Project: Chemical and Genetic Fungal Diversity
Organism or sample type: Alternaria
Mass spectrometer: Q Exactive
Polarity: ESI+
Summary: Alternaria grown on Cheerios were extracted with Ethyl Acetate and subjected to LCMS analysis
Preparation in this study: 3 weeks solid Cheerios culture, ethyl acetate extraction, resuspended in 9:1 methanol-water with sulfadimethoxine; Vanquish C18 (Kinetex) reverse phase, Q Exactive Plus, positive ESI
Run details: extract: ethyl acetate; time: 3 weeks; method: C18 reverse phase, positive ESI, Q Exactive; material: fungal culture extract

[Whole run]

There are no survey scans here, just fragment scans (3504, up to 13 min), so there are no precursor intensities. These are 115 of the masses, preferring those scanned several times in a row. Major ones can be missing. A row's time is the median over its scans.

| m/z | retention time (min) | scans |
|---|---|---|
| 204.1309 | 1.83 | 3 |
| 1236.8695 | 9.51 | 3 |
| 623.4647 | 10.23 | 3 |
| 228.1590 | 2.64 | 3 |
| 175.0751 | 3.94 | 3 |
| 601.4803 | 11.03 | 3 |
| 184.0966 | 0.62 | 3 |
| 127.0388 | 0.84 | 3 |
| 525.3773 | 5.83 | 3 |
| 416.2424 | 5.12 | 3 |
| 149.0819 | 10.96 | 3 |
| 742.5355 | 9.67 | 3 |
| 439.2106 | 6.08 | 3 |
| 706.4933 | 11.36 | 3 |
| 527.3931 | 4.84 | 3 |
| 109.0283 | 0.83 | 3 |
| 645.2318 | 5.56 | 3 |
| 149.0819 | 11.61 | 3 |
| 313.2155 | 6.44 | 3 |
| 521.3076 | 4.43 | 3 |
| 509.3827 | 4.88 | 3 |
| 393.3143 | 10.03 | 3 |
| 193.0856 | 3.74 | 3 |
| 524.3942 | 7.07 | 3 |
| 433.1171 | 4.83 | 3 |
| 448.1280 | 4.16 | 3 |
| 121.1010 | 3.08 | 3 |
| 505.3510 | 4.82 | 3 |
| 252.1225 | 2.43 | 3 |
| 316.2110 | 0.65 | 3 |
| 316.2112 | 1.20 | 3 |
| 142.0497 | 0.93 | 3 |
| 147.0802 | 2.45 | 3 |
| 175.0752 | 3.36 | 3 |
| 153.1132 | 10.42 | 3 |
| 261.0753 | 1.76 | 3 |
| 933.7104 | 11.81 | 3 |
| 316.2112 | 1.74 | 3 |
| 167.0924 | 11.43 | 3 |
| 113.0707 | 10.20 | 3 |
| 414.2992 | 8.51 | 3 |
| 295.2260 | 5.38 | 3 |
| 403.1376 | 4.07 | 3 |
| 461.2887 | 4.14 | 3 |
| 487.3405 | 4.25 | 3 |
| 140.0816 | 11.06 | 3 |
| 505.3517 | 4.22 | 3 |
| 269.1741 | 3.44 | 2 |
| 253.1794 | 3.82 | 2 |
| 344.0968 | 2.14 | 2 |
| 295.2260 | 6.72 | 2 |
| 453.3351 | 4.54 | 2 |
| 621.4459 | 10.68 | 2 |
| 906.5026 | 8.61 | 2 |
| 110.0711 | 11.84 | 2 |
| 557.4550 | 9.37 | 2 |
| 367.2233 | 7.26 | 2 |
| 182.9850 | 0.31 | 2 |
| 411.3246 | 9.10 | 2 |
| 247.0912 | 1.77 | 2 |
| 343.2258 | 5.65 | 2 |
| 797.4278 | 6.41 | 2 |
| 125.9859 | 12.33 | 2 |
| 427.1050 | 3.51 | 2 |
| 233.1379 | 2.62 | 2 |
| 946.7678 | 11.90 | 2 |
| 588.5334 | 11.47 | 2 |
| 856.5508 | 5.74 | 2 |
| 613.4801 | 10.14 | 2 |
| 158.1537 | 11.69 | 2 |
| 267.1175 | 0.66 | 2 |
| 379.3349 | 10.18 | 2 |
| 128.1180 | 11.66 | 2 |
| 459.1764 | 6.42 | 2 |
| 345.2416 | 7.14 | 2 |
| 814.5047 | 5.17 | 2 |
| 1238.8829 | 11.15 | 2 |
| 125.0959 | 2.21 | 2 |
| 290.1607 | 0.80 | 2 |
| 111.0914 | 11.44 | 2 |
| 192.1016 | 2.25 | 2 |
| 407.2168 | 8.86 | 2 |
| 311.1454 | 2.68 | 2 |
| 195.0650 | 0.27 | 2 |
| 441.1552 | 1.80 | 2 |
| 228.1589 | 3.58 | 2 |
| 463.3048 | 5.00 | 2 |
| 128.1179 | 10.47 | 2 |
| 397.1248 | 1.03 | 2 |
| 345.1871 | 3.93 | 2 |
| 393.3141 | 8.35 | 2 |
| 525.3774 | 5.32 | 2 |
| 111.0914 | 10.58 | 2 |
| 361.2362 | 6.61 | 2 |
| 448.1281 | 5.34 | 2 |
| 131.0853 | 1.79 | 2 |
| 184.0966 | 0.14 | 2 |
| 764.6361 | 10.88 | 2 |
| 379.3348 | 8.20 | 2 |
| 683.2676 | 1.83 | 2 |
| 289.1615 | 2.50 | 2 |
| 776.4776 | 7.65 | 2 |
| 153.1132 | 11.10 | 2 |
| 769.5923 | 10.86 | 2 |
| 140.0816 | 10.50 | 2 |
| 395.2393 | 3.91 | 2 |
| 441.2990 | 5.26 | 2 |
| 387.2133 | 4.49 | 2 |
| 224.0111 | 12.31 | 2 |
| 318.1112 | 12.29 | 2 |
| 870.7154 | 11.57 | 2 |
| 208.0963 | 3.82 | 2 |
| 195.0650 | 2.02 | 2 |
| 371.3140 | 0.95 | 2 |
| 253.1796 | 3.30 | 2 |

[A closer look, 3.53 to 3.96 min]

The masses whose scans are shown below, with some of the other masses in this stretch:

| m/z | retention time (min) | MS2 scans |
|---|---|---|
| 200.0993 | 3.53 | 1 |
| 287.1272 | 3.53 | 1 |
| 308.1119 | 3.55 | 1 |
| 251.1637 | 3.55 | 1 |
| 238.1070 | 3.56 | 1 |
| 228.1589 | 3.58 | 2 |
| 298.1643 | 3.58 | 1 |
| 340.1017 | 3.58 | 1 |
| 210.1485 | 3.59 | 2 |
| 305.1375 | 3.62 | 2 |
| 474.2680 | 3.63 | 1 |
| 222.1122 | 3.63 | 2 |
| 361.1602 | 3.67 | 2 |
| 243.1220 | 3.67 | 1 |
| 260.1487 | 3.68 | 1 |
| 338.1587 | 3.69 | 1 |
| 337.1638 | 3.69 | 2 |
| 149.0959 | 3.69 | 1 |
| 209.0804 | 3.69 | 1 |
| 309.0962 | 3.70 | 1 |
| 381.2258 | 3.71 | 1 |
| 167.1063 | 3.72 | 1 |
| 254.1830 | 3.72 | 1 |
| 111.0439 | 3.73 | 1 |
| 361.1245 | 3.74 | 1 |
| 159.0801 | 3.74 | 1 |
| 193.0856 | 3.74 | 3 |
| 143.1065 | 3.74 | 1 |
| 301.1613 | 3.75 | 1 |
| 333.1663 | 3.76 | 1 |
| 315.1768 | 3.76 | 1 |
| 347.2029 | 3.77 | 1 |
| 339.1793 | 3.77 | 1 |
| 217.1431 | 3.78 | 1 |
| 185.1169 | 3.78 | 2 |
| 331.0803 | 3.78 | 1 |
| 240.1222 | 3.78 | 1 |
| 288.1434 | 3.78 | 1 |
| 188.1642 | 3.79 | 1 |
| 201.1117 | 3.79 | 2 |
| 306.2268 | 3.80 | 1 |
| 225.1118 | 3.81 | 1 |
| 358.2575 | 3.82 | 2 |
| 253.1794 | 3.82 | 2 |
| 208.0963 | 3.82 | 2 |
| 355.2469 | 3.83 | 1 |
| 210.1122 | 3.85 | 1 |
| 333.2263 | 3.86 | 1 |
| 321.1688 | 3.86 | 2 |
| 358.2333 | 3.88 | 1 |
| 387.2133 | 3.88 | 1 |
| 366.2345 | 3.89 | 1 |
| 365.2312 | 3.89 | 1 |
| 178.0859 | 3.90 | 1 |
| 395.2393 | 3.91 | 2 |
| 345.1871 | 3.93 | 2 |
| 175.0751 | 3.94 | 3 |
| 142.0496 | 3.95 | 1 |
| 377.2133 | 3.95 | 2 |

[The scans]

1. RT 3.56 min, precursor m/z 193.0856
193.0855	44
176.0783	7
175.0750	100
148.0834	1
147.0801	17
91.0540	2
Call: Ion C11H13O3+, likely [M+H]+ of C11H12O3; structure open. (p = 0.99).
Possible structures for C11H12O3 [M+H]+ (probability):
13% 5-Methylmellein, Cc1ccc(O)c2c1CC(C)OC2=O
13% 8-methoxy-3-methyl-3,4-dihydro-1H-2-benzopyran-1-one, COc1cccc2c1C(=O)OC(C)C2
5% 8-hydroxy-3,7-dimethyl-3,4-dihydroisochromen-1-one, Cc1ccc2c(c1O)C(=O)OC(C)C2
5% 8-hydroxy-3,6-dimethyl-3,4-dihydroisochromen-1-one, Cc1cc(O)c2c(c1)CC(C)OC2=O
64% other
Peak assignments:
147.0801 = C10H11O+ (CH2O2 lost)
175.0750 = C11H11O2+ (H2O lost)
193.0855 = precursor

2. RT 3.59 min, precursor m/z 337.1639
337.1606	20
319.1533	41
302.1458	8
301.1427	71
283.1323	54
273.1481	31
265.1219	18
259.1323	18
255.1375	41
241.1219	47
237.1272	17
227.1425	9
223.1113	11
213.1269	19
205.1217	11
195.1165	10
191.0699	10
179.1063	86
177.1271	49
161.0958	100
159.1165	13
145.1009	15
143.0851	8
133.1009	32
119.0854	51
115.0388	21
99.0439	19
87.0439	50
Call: Ion C18H25O6+, likely [M+H]+ of C18H24O6; structure open. (p = 0.80).
Peak assignments:
87.0439 = C4H7O2+
99.0439 = C5H7O2+
115.0388 = C5H7O3+
119.0854 = C9H11+
133.1009 = C10H13+
143.0851 = C11H11+ (C7H14O6 lost)
145.1009 = C11H13+ (C7H12O6 lost)
159.1165 = C12H15+ (C6H10O6 lost)
161.0958 = C11H13O+ (C7H12O5 lost)
177.1271 = C12H17O+ (C6H8O5 lost)
179.1063 = C11H15O2+ (C7H10O4 lost)
191.0699 = C11H11O3+ (C7H14O3 lost)
195.1165 = C15H15+
205.1217 = C13H17O2+ (C5H8O4 lost)
213.1269 = C15H17O+ (C3H8O5 lost)
223.1113 = C16H15O+
227.1425 = C16H19O+ (C2H6O5 lost)
237.1272 = C17H17O+
241.1219 = C16H17O2+
255.1375 = C17H19O2+
259.1323 = C16H19O3+ (C2H6O3 lost)
265.1219 = C18H17O2+
273.1481 = C17H21O3+ (CH2O2 + H2O lost)
283.1323 = C18H19O3+ (3 H2O lost)
301.1427 = C18H21O4+ (2 H2O lost)
319.1533 = C18H23O5+ (H2O lost)
337.1606 = precursor

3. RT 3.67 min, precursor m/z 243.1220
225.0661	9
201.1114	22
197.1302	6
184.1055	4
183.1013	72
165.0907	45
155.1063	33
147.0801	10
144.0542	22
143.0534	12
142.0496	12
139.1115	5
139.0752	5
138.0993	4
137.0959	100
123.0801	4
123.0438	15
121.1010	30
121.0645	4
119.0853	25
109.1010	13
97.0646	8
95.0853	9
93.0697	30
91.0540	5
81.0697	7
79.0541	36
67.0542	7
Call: Ion formula C12H19O5+; adduct and structure open. (p = 1.00).
Peak assignments:
67.0542 = C5H7+ (C7H12O5 lost)
79.0541 = C6H7+ (C6H12O5 lost)
81.0697 = C6H9+ (C6H10O5 lost)
91.0540 = C7H7+ (C5H12O5 lost)
93.0697 = C7H9+ (C5H10O5 lost)
95.0853 = C7H11+ (C5H8O5 lost)
97.0646 = C6H9O+ (C6H10O4 lost)
109.1010 = C8H13+ (C4H6O5 lost)
119.0853 = C9H11+ (C3H8O5 lost)
123.0438 = C7H7O2+ (C5H12O3 lost)
123.0801 = C8H11O+ (C4H8O4 lost)
137.0959 = C9H13O+ (C3H6O4 lost)
139.0752 = C8H11O2+ (C4H8O3 lost)
139.1115 = C9H15O+ (C3H4O4 lost)
147.0801 = C10H11O+
155.1063 = C9H15O2+ (C3H4O3 lost)
165.0907 = C10H13O2+ (C2H6O3 lost)
183.1013 = C10H15O3+ (C2H4O2 lost)
201.1114 = C10H17O4+ (C2H2O lost)

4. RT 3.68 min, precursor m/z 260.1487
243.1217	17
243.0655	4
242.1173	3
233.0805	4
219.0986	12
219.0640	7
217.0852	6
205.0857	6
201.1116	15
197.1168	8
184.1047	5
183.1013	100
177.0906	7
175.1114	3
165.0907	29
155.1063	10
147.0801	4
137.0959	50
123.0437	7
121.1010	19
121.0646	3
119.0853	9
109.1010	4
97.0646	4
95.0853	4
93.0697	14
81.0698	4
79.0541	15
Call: Ion formula C12H22NO5+; adduct and structure open. (p = 1.00).
Peak assignments:
79.0541 = C6H7+ (C6H15NO5 lost)
93.0697 = C7H9+ (C5H13NO5 lost)
95.0853 = C7H11+ (C5H11NO5 lost)
119.0853 = C9H11+
123.0437 = C7H7O2+
137.0959 = C9H13O+ (C3H9NO4 lost)
155.1063 = C9H15O2+ (C3H7NO3 lost)
165.0907 = C10H13O2+
177.0906 = C11H13O2+
183.1013 = C10H15O3+ (C2H7NO2 lost)
197.1168 = C11H17O3+ (CH5NO2 lost)
201.1116 = C10H17O4+ (C2H5NO lost)
243.1217 = C12H19O5+ (NH3 lost)

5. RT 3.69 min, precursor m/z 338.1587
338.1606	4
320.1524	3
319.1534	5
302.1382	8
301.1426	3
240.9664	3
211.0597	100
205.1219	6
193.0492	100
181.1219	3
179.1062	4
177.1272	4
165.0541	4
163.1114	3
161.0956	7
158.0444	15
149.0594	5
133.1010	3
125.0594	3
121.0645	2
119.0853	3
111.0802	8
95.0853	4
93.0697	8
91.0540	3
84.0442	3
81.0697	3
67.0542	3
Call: Ion formula C17H24NO6+; adduct and structure open. (p = 0.98).
Peak assignments:
93.0697 = C7H9+
111.0802 = C7H11O+
149.0594 = C9H9O2+ (C8H15NO4 lost)
158.0444 = C6H8NO4+ (C11H16O2 lost)
161.0956 = C11H13O+ (C6H11NO5 lost)
179.1062 = C11H15O2+ (C6H9NO4 lost)
193.0492 = C10H9O4+ (C7H15NO2 lost)
205.1219 = C13H17O2+ (C4H7NO4 lost)
211.0597 = C10H11O5+ (C7H13NO lost)
302.1382 = C17H20NO4+ (2 H2O lost)
338.1606 = precursor

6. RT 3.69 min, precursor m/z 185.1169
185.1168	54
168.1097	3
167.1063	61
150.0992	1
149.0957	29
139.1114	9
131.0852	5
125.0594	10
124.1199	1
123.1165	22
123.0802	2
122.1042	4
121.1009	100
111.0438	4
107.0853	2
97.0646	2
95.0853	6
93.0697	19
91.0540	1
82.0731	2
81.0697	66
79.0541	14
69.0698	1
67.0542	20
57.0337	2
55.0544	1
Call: Ion formula C10H17O3+; adduct and structure open. (p = 1.00).
Peak assignments:
67.0542 = C5H7+ (C5H10O3 lost)
79.0541 = C6H7+ (C4H10O3 lost)
81.0697 = C6H9+ (C4H8O3 lost)
93.0697 = C7H9+ (C3H8O3 lost)
95.0853 = C7H11+ (C3H6O3 lost)
123.1165 = C9H15+ (CH2O3 lost)
125.0594 = C7H9O2+ (C3H8O lost)
131.0852 = C10H11+ (3 H2O lost)
139.1114 = C9H15O+ (CH2O2 lost)
149.0957 = C10H13O+ (2 H2O lost)
167.1063 = C10H15O2+ (H2O lost)
185.1168 = precursor

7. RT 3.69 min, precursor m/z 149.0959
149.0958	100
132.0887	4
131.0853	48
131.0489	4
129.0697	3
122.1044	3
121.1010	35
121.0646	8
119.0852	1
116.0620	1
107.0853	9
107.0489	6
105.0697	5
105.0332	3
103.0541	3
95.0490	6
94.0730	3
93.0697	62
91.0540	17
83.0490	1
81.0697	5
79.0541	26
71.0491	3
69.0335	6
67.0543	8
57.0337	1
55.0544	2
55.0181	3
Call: Ion formula C10H13O+; adduct and structure open. (p = 1.00).
Peak assignments:
55.0181 = C3H3O+ (C7H10 lost)
67.0543 = C5H7+ (C5H6O lost)
69.0335 = C4H5O+ (C6H8 lost)
71.0491 = C4H7O+ (C6H6 lost)
79.0541 = C6H7+ (C4H6O lost)
81.0697 = C6H9+ (C4H4O lost)
91.0540 = C7H7+ (C3H6O lost)
93.0697 = C7H9+ (C3H4O lost)
95.0490 = C6H7O+ (C4H6 lost)
103.0541 = C8H7+ (C2H6O lost)
105.0332 = C7H5O+ (C3H8 lost)
105.0697 = C8H9+ (C2H4O lost)
107.0489 = C7H7O+ (C3H6 lost)
107.0853 = C8H11+ (C2H2O lost)
121.0646 = C8H9O+ (C2H4 lost)
131.0853 = C10H11+ (H2O lost)
149.0958 = precursor

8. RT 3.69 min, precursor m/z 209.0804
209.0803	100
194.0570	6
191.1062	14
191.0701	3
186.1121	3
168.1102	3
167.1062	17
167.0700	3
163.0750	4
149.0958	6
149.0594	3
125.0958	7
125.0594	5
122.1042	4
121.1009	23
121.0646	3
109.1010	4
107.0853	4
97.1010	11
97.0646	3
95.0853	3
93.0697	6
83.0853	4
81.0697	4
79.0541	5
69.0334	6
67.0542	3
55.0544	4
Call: Ion C11H13O4+, likely [M+H]+ of C11H12O4; structure open. (p = 0.95).
Peak assignments:
55.0544 = C4H7+ (C7H6O4 lost)
67.0542 = C5H7+ (C6H6O4 lost)
69.0334 = C4H5O+ (C7H8O3 lost)
79.0541 = C6H7+ (C5H6O4 lost)
81.0697 = C6H9+ (C5H4O4 lost)
93.0697 = C7H9+ (C4H4O4 lost)
95.0853 = C7H11+ (C4H2O4 lost)
97.0646 = C6H9O+ (C5H4O3 lost)
107.0853 = C8H11+ (C3H2O4 lost)
109.1010 = C8H13+ (C3O4 lost)
121.0646 = C8H9O+ (C3H4O3 lost)
125.0594 = C7H9O2+ (C4H4O2 lost)
125.0958 = C8H13O+ (C3O3 lost)
149.0594 = C9H9O2+ (C2H4O2 lost)
163.0750 = C10H11O2+ (CH2O2 lost)
167.0700 = C9H11O3+ (C2H2O lost)
191.0701 = C11H11O3+ (H2O lost)
194.0570 = C10H10O4+•
209.0803 = precursor

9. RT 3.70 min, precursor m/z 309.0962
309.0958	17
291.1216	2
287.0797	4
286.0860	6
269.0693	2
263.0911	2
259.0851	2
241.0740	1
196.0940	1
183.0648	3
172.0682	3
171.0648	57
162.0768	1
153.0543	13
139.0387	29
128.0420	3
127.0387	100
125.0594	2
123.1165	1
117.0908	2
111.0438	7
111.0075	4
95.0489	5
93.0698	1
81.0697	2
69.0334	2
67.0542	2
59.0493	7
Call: Tentative composition C15H17O7+. (p = 0.87).
Peak assignments:
59.0493 = C3H7O+
95.0489 = C6H7O+
111.0075 = C5H3O3+ (C10H14O4 lost)
111.0438 = C6H7O2+ (C9H10O5 lost)
127.0387 = C6H7O3+ (C9H10O4 lost)
139.0387 = C7H7O3+ (C8H10O4 lost)
153.0543 = C8H9O3+ (C7H8O4 lost)
171.0648 = C8H11O4+ (C7H6O3 lost)
309.0958 = precursor

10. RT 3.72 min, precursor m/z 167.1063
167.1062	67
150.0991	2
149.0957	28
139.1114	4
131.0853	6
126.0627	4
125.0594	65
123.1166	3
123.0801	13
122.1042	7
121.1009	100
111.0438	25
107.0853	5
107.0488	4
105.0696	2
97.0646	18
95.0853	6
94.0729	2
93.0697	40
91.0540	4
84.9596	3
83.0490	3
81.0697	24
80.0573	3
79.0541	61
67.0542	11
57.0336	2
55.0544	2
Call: Ion formula C10H15O2+; adduct and structure open. (p = 1.00).
Peak assignments:
67.0542 = C5H7+ (C5H8O2 lost)
79.0541 = C6H7+ (C4H8O2 lost)
81.0697 = C6H9+ (C4H6O2 lost)
93.0697 = C7H9+ (C3H6O2 lost)
95.0853 = C7H11+ (C3H4O2 lost)
97.0646 = C6H9O+ (C4H6O lost)
107.0488 = C7H7O+ (C3H8O lost)
107.0853 = C8H11+ (C2H4O2 lost)
111.0438 = C6H7O2+ (C4H8 lost)
123.0801 = C8H11O+ (C2H4O lost)
125.0594 = C7H9O2+ (C3H6 lost)
131.0853 = C10H11+ (2 H2O lost)
149.0957 = C10H13O+ (H2O lost)
167.1062 = precursor

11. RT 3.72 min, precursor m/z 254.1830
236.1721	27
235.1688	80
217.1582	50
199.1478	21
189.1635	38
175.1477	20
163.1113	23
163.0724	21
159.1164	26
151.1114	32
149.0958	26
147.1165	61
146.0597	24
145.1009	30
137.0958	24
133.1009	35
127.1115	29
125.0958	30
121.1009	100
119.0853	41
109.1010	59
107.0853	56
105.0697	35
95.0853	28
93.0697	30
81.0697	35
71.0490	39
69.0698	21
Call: Ion C15H25O3+, likely [M+H]+ of C15H24O3; structure open. The selected precursor is its M+1 isotope peak. (p = 0.79)

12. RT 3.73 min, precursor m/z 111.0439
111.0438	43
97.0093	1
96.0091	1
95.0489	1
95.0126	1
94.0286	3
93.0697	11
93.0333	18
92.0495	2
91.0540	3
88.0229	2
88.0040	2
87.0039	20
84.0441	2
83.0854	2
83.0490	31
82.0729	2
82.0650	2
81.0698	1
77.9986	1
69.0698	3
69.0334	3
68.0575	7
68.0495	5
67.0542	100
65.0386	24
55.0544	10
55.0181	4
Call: Ion formula C6H7O2+; adduct and structure open. (p = 1.00).
Peak assignments:
55.0544 = C4H7+ (C2O2 lost)
65.0386 = C5H5+ (CH2O2 lost)
67.0542 = C5H7+ (CO2 lost)
83.0490 = C5H7O+ (CO lost)
93.0333 = C6H5O+ (H2O lost)
111.0438 = precursor

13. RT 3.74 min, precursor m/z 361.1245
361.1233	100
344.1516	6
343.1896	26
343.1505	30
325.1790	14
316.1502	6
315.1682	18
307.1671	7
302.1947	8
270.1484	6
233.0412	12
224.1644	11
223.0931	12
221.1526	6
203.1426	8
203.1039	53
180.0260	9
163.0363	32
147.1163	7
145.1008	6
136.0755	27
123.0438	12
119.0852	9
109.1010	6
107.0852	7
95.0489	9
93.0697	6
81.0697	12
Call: Tentative composition C17H22NaO7+. (p = 0.60).
Peak assignments:
81.0697 = C6H9+
93.0697 = C7H9+
95.0489 = C6H7O+
107.0852 = C8H11+
109.1010 = C8H13+
119.0852 = C9H11+
123.0438 = C7H7O2+
145.1008 = C11H13+
147.1163 = C11H15+
163.0363 = C7H8NaO3+ (C10H14O4 lost)
203.1039 = C11H16NaO2+ (C6H6O5 lost)
203.1426 = C14H19O+ (C3H3NaO6 lost)
221.1526 = C14H21O2+ (C3HNaO5 lost)
223.0931 = C10H16NaO4+ (C7H6O3 lost)
233.0412 = C10H10NaO5+ (C7H12O2 lost)
361.1233 = precursor

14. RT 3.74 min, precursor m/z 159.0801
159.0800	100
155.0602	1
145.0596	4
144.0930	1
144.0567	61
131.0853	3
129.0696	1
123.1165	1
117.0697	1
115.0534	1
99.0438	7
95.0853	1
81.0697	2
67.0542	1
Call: Ion formula C11H11O+; adduct and structure open. (p = 1.00).
Peak assignments:
131.0853 = C10H11+ (CO lost)
144.0567 = C10H8O+•
159.0800 = precursor

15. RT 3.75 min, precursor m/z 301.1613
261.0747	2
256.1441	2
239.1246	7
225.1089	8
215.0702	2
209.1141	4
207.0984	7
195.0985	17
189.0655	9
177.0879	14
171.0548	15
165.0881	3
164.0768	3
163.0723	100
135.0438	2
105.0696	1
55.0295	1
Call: Ion C11H21N6O4+, likely [M+H]+ of C11H20N6O4; structure open. (p = 0.93).
Possible structures (probability):
18% COCNc1nc(N(CO)COC)nc(N(CO)COC)n1 as [M+H-H2O]+
7% COCNc1nc(NC(C)=O)nc(N(COC)COC)n1 as [M+H]+
6% COCN(CO)c1nc(NCO)nc(N(COC)COC)n1 as [M+H-H2O]+
4% COCNc1nc(N(C)COC)nc(N(C=O)COC)n1 as [M+H]+
65% other
Peak assignments:
163.0723 = C6H7N6+
195.0985 = C7H11N6O+ (C4H10O3 lost)
207.0984 = C8H11N6O+
209.1141 = C8H13N6O+ (C3H8O3 lost)
225.1089 = C8H13N6O2+ (C3H8O2 lost)
239.1246 = C9H15N6O2+ (C2H6O2 lost)

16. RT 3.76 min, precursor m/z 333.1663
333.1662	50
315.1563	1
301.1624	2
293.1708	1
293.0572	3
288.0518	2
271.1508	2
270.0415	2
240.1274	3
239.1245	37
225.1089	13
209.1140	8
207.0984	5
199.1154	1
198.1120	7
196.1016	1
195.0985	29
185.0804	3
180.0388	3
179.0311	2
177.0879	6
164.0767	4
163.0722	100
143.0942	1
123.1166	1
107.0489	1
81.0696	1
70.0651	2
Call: Tentative composition C17H26NaO5+. (p = 0.63).
Peak assignments:
163.0722 = C8H12NaO2+ (C9H14O3 lost)
177.0879 = C9H14NaO2+ (C8H12O3 lost)
195.0985 = C9H16NaO3+ (C8H10O2 lost)
207.0984 = C10H16NaO3+ (C7H10O2 lost)
209.1140 = C10H18NaO3+ (C7H8O2 lost)
225.1089 = C10H18NaO4+ (C7H8O lost)
239.1245 = C11H20NaO4+ (C6H6O lost)
333.1662 = precursor

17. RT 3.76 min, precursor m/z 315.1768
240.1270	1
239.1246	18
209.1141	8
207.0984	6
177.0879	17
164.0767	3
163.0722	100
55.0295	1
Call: Ion formula C12H23N6O4+; adduct and structure open. Another ion of the same compound would help confirm this. (p = 0.94).
Peak assignments:
163.0722 = C6H7N6+
209.1141 = C8H13N6O+ (C4H10O3 lost)
239.1246 = C9H15N6O2+ (C3H8O2 lost)

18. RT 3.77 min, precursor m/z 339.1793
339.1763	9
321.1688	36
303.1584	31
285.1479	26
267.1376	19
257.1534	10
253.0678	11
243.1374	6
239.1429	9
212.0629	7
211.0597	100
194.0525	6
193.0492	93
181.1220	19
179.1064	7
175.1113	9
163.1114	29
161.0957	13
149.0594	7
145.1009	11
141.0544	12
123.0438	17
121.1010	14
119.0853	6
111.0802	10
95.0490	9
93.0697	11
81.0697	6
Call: Ion formula C18H27O6+; adduct and structure open. (p = 0.97).
Peak assignments:
81.0697 = C6H9+
93.0697 = C7H9+
95.0490 = C6H7O+
111.0802 = C7H11O+
119.0853 = C9H11+
123.0438 = C7H7O2+
141.0544 = C7H9O3+ (C11H18O3 lost)
145.1009 = C11H13+ (C7H14O6 lost)
149.0594 = C9H9O2+ (C9H18O4 lost)
161.0957 = C11H13O+ (C7H14O5 lost)
163.1114 = C11H15O+ (C7H12O5 lost)
175.1113 = C12H15O+ (C6H12O5 lost)
179.1064 = C11H15O2+ (C7H12O4 lost)
181.1220 = C11H17O2+ (C7H10O4 lost)
193.0492 = C10H9O4+ (C8H18O2 lost)
211.0597 = C10H11O5+ (C8H16O lost)
239.1429 = C17H19O+
243.1374 = C16H19O2+
257.1534 = C17H21O2+
267.1376 = C18H19O2+
285.1479 = C18H21O3+ (3 H2O lost)
303.1584 = C18H23O4+ (2 H2O lost)
321.1688 = C18H25O5+ (H2O lost)
339.1763 = precursor

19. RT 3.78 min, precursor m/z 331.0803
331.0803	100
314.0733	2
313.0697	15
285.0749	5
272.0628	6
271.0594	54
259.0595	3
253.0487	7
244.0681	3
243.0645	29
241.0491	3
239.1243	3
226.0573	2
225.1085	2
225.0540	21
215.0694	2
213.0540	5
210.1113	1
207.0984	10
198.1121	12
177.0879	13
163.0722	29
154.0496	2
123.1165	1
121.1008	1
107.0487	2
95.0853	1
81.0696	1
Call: Ion formula C17H15O7+; adduct and structure open. (p = 1.00).
Peak assignments:
107.0487 = C7H7O+
213.0540 = C13H9O3+ (C4H6O4 lost)
215.0694 = C13H11O3+ (C4H4O4 lost)
225.0540 = C14H9O3+ (C3H6O4 lost)
241.0491 = C14H9O4+ (C3H6O3 lost)
243.0645 = C14H11O4+ (C3H4O3 lost)
253.0487 = C15H9O4+ (C2H6O3 lost)
259.0595 = C14H11O5+ (C3H4O2 lost)
271.0594 = C15H11O5+ (C2H4O2 lost)
285.0749 = C16H13O5+ (CH2O2 lost)
313.0697 = C17H13O6+ (H2O lost)
331.0803 = precursor

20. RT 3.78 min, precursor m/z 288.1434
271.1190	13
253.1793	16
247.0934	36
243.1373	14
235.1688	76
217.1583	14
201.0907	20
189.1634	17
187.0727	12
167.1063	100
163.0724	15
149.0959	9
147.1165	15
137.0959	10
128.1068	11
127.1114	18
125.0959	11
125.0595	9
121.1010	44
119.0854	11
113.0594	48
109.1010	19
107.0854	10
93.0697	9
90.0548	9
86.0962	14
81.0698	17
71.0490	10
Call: Ion C13H22NO6+, likely [M+NH4]+ of C13H18O6; structure open. (p = 0.93).
Peak assignments:
71.0490 = C4H7O+
81.0698 = C6H9+
93.0697 = C7H9+ (C6H13NO6 lost)
107.0854 = C8H11+ (C5H11NO6 lost)
109.1010 = C8H13+ (C5H9NO6 lost)
113.0594 = C6H9O2+ (C7H13NO4 lost)
119.0854 = C9H11+ (C4H11NO6 lost)
125.0595 = C7H9O2+ (C6H13NO4 lost)
125.0959 = C8H13O+ (C5H9NO5 lost)
127.1114 = C8H15O+ (C5H7NO5 lost)
137.0959 = C9H13O+ (C4H9NO5 lost)
147.1165 = C11H15+ (C2H7NO6 lost)
149.0959 = C10H13O+ (C3H9NO5 lost)
167.1063 = C10H15O2+ (C3H7NO4 lost)

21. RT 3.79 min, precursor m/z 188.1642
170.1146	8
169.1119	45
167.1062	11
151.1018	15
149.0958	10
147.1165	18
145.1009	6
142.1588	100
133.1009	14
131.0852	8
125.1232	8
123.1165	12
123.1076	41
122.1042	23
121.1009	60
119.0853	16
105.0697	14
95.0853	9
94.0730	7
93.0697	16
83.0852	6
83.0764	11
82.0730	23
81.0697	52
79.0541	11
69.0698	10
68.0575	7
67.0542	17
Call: Ion C10H22NO2+, likely [M+H]+ of C10H21NO2; structure open. (p = 1.00). Class: Carboxylic acids and derivatives.
Possible structures for C10H21NO2 [M+H]+ (probability):
19% 2-Aminodecanoic acid, CCCCCCCCC(N)C(=O)O
81% other
Peak assignments:
67.0542 = C5H7+
69.0698 = C5H9+ (C5H13NO2 lost)
79.0541 = C6H7+
81.0697 = C6H9+
83.0852 = C6H11+ (C4H11NO2 lost)
93.0697 = C7H9+
95.0853 = C7H11+
123.1165 = C9H15+
142.1588 = C9H20N+ (CH2O2 lost)

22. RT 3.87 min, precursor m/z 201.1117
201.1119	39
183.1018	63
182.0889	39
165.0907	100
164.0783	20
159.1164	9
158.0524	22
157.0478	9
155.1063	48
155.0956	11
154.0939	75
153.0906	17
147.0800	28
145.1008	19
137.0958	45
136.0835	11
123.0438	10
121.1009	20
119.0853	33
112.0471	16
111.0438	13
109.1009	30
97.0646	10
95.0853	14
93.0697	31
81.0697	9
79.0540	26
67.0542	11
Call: Ion C10H17O4+, likely [M+H]+ of C10H16O4; structure open. (p = 0.89).
Peak assignments:
67.0542 = C5H7+ (C5H10O4 lost)
79.0540 = C6H7+ (C4H10O4 lost)
81.0697 = C6H9+ (C4H8O4 lost)
93.0697 = C7H9+ (C3H8O4 lost)
95.0853 = C7H11+ (C3H6O4 lost)
97.0646 = C6H9O+ (C4H8O3 lost)
109.1009 = C8H13+ (C2H4O4 lost)
111.0438 = C6H7O2+ (C4H10O2 lost)
119.0853 = C9H11+
123.0438 = C7H7O2+
137.0958 = C9H13O+ (CH2O2 + H2O lost)
147.0800 = C10H11O+ (3 H2O lost)
153.0906 = C9H13O2+ (CH4O2 lost)
155.1063 = C9H15O2+ (CH2O2 lost)
165.0907 = C10H13O2+ (2 H2O lost)
183.1018 = C10H15O3+ (H2O lost)
201.1119 = precursor

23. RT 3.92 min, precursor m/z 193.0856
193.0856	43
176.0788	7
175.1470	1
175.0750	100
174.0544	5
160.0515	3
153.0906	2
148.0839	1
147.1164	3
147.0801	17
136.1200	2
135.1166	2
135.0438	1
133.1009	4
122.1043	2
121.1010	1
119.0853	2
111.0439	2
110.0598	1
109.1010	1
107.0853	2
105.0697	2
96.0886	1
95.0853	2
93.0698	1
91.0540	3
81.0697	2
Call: Ion C11H13O3+, likely [M+H]+ of C11H12O3; structure open. (p = 0.96).
Possible structures for C11H12O3 [M+H]+ (probability):
13% 5-Methylmellein, Cc1ccc(O)c2c1CC(C)OC2=O
13% 8-methoxy-3-methyl-3,4-dihydro-1H-2-benzopyran-1-one, COc1cccc2c1C(=O)OC(C)C2
5% 8-hydroxy-3,7-dimethyl-3,4-dihydroisochromen-1-one, Cc1ccc2c(c1O)C(=O)OC(C)C2
5% 8-hydroxy-3,6-dimethyl-3,4-dihydroisochromen-1-one, Cc1cc(O)c2c(c1)CC(C)OC2=O
64% other
Peak assignments:
147.0801 = C10H11O+ (CH2O2 lost)
175.0750 = C11H11O2+ (H2O lost)
193.0856 = precursor

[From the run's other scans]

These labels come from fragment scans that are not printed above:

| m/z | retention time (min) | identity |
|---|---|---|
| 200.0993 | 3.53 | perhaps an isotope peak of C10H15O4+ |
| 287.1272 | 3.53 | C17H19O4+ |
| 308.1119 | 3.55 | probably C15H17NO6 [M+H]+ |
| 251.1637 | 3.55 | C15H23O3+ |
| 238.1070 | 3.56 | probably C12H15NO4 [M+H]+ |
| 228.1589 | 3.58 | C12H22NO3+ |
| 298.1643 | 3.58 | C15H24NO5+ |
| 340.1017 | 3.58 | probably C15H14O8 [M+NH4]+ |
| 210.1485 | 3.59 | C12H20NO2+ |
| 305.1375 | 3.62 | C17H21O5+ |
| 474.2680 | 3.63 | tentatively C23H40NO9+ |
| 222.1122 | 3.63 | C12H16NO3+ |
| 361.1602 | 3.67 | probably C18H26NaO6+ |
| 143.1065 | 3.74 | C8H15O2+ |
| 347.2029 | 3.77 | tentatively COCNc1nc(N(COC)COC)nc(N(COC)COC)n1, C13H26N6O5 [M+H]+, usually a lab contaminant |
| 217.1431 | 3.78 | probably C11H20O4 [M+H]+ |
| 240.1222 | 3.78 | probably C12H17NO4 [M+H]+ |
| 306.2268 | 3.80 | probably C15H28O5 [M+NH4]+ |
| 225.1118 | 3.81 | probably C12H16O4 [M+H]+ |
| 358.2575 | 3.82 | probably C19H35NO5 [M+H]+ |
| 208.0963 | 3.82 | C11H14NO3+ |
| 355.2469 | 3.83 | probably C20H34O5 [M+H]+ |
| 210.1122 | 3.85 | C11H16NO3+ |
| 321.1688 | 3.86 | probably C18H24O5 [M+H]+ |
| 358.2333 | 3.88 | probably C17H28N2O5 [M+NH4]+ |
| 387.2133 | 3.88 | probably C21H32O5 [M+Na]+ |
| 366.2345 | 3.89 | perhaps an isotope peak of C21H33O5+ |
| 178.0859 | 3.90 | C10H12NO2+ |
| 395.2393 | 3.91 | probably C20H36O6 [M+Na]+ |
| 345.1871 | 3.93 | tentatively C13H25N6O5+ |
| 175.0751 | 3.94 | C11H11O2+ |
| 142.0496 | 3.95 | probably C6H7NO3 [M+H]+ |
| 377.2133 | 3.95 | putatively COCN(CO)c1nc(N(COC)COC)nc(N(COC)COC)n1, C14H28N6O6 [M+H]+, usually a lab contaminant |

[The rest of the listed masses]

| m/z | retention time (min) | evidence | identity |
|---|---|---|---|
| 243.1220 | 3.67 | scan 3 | C12H19O5+ |
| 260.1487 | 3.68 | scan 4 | C12H22NO5+ |
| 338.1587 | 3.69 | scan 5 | C17H24NO6+ |
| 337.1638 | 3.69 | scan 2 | probably C18H24O6 [M+H]+ |
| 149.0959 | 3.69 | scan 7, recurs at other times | C10H13O+ (perhaps background, or a peak's tail) |
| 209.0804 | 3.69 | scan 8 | probably C11H12O4 [M+H]+ |
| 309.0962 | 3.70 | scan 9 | tentatively C15H17O7+ |
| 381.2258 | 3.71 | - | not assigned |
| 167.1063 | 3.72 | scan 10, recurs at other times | C10H15O2+ (perhaps background, or a peak's tail) |
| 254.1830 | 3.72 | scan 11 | perhaps an isotope peak of C15H25O3+ |
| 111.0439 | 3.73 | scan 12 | C6H7O2+ |
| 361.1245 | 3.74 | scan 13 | tentatively C17H22NaO7+ |
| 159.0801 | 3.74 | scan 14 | C11H11O+ |
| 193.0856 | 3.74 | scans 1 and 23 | probably C11H12O3 [M+H]+ |
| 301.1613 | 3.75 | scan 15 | probably C11H20N6O4 [M+H]+ |
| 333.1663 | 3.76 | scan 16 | tentatively C17H26NaO5+ |
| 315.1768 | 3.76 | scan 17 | probably C12H23N6O4+ |
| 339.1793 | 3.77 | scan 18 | C18H27O6+ |
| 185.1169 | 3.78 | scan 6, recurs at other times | C10H17O3+ (perhaps background, or a peak's tail) |
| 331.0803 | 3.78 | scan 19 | C17H15O7+ |
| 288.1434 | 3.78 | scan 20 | probably C13H18O6 [M+NH4]+ |
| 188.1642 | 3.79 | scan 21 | probably C10H21NO2 [M+H]+ |
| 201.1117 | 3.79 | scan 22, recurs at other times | probably C10H16O4 [M+H]+ (perhaps background, or a peak's tail) |
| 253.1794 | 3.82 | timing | probably [M+H-2H2O]+ of the molecule that gives 306.2268 (C15H28O5) |
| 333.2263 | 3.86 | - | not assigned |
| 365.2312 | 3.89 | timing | probably [M+H]+ of the molecule that gives 387.2133 (C21H32O5) |

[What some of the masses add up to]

- At 3.80 min, 2 masses probably come from one molecule, C15H28O5: 306.2268 [M+NH4]+ and 253.1794 [M+H-2H2O]+.
- At 3.88 min, 2 masses probably come from one molecule, C21H32O5: 387.2133 [M+Na]+ and 365.2312 [M+H]+.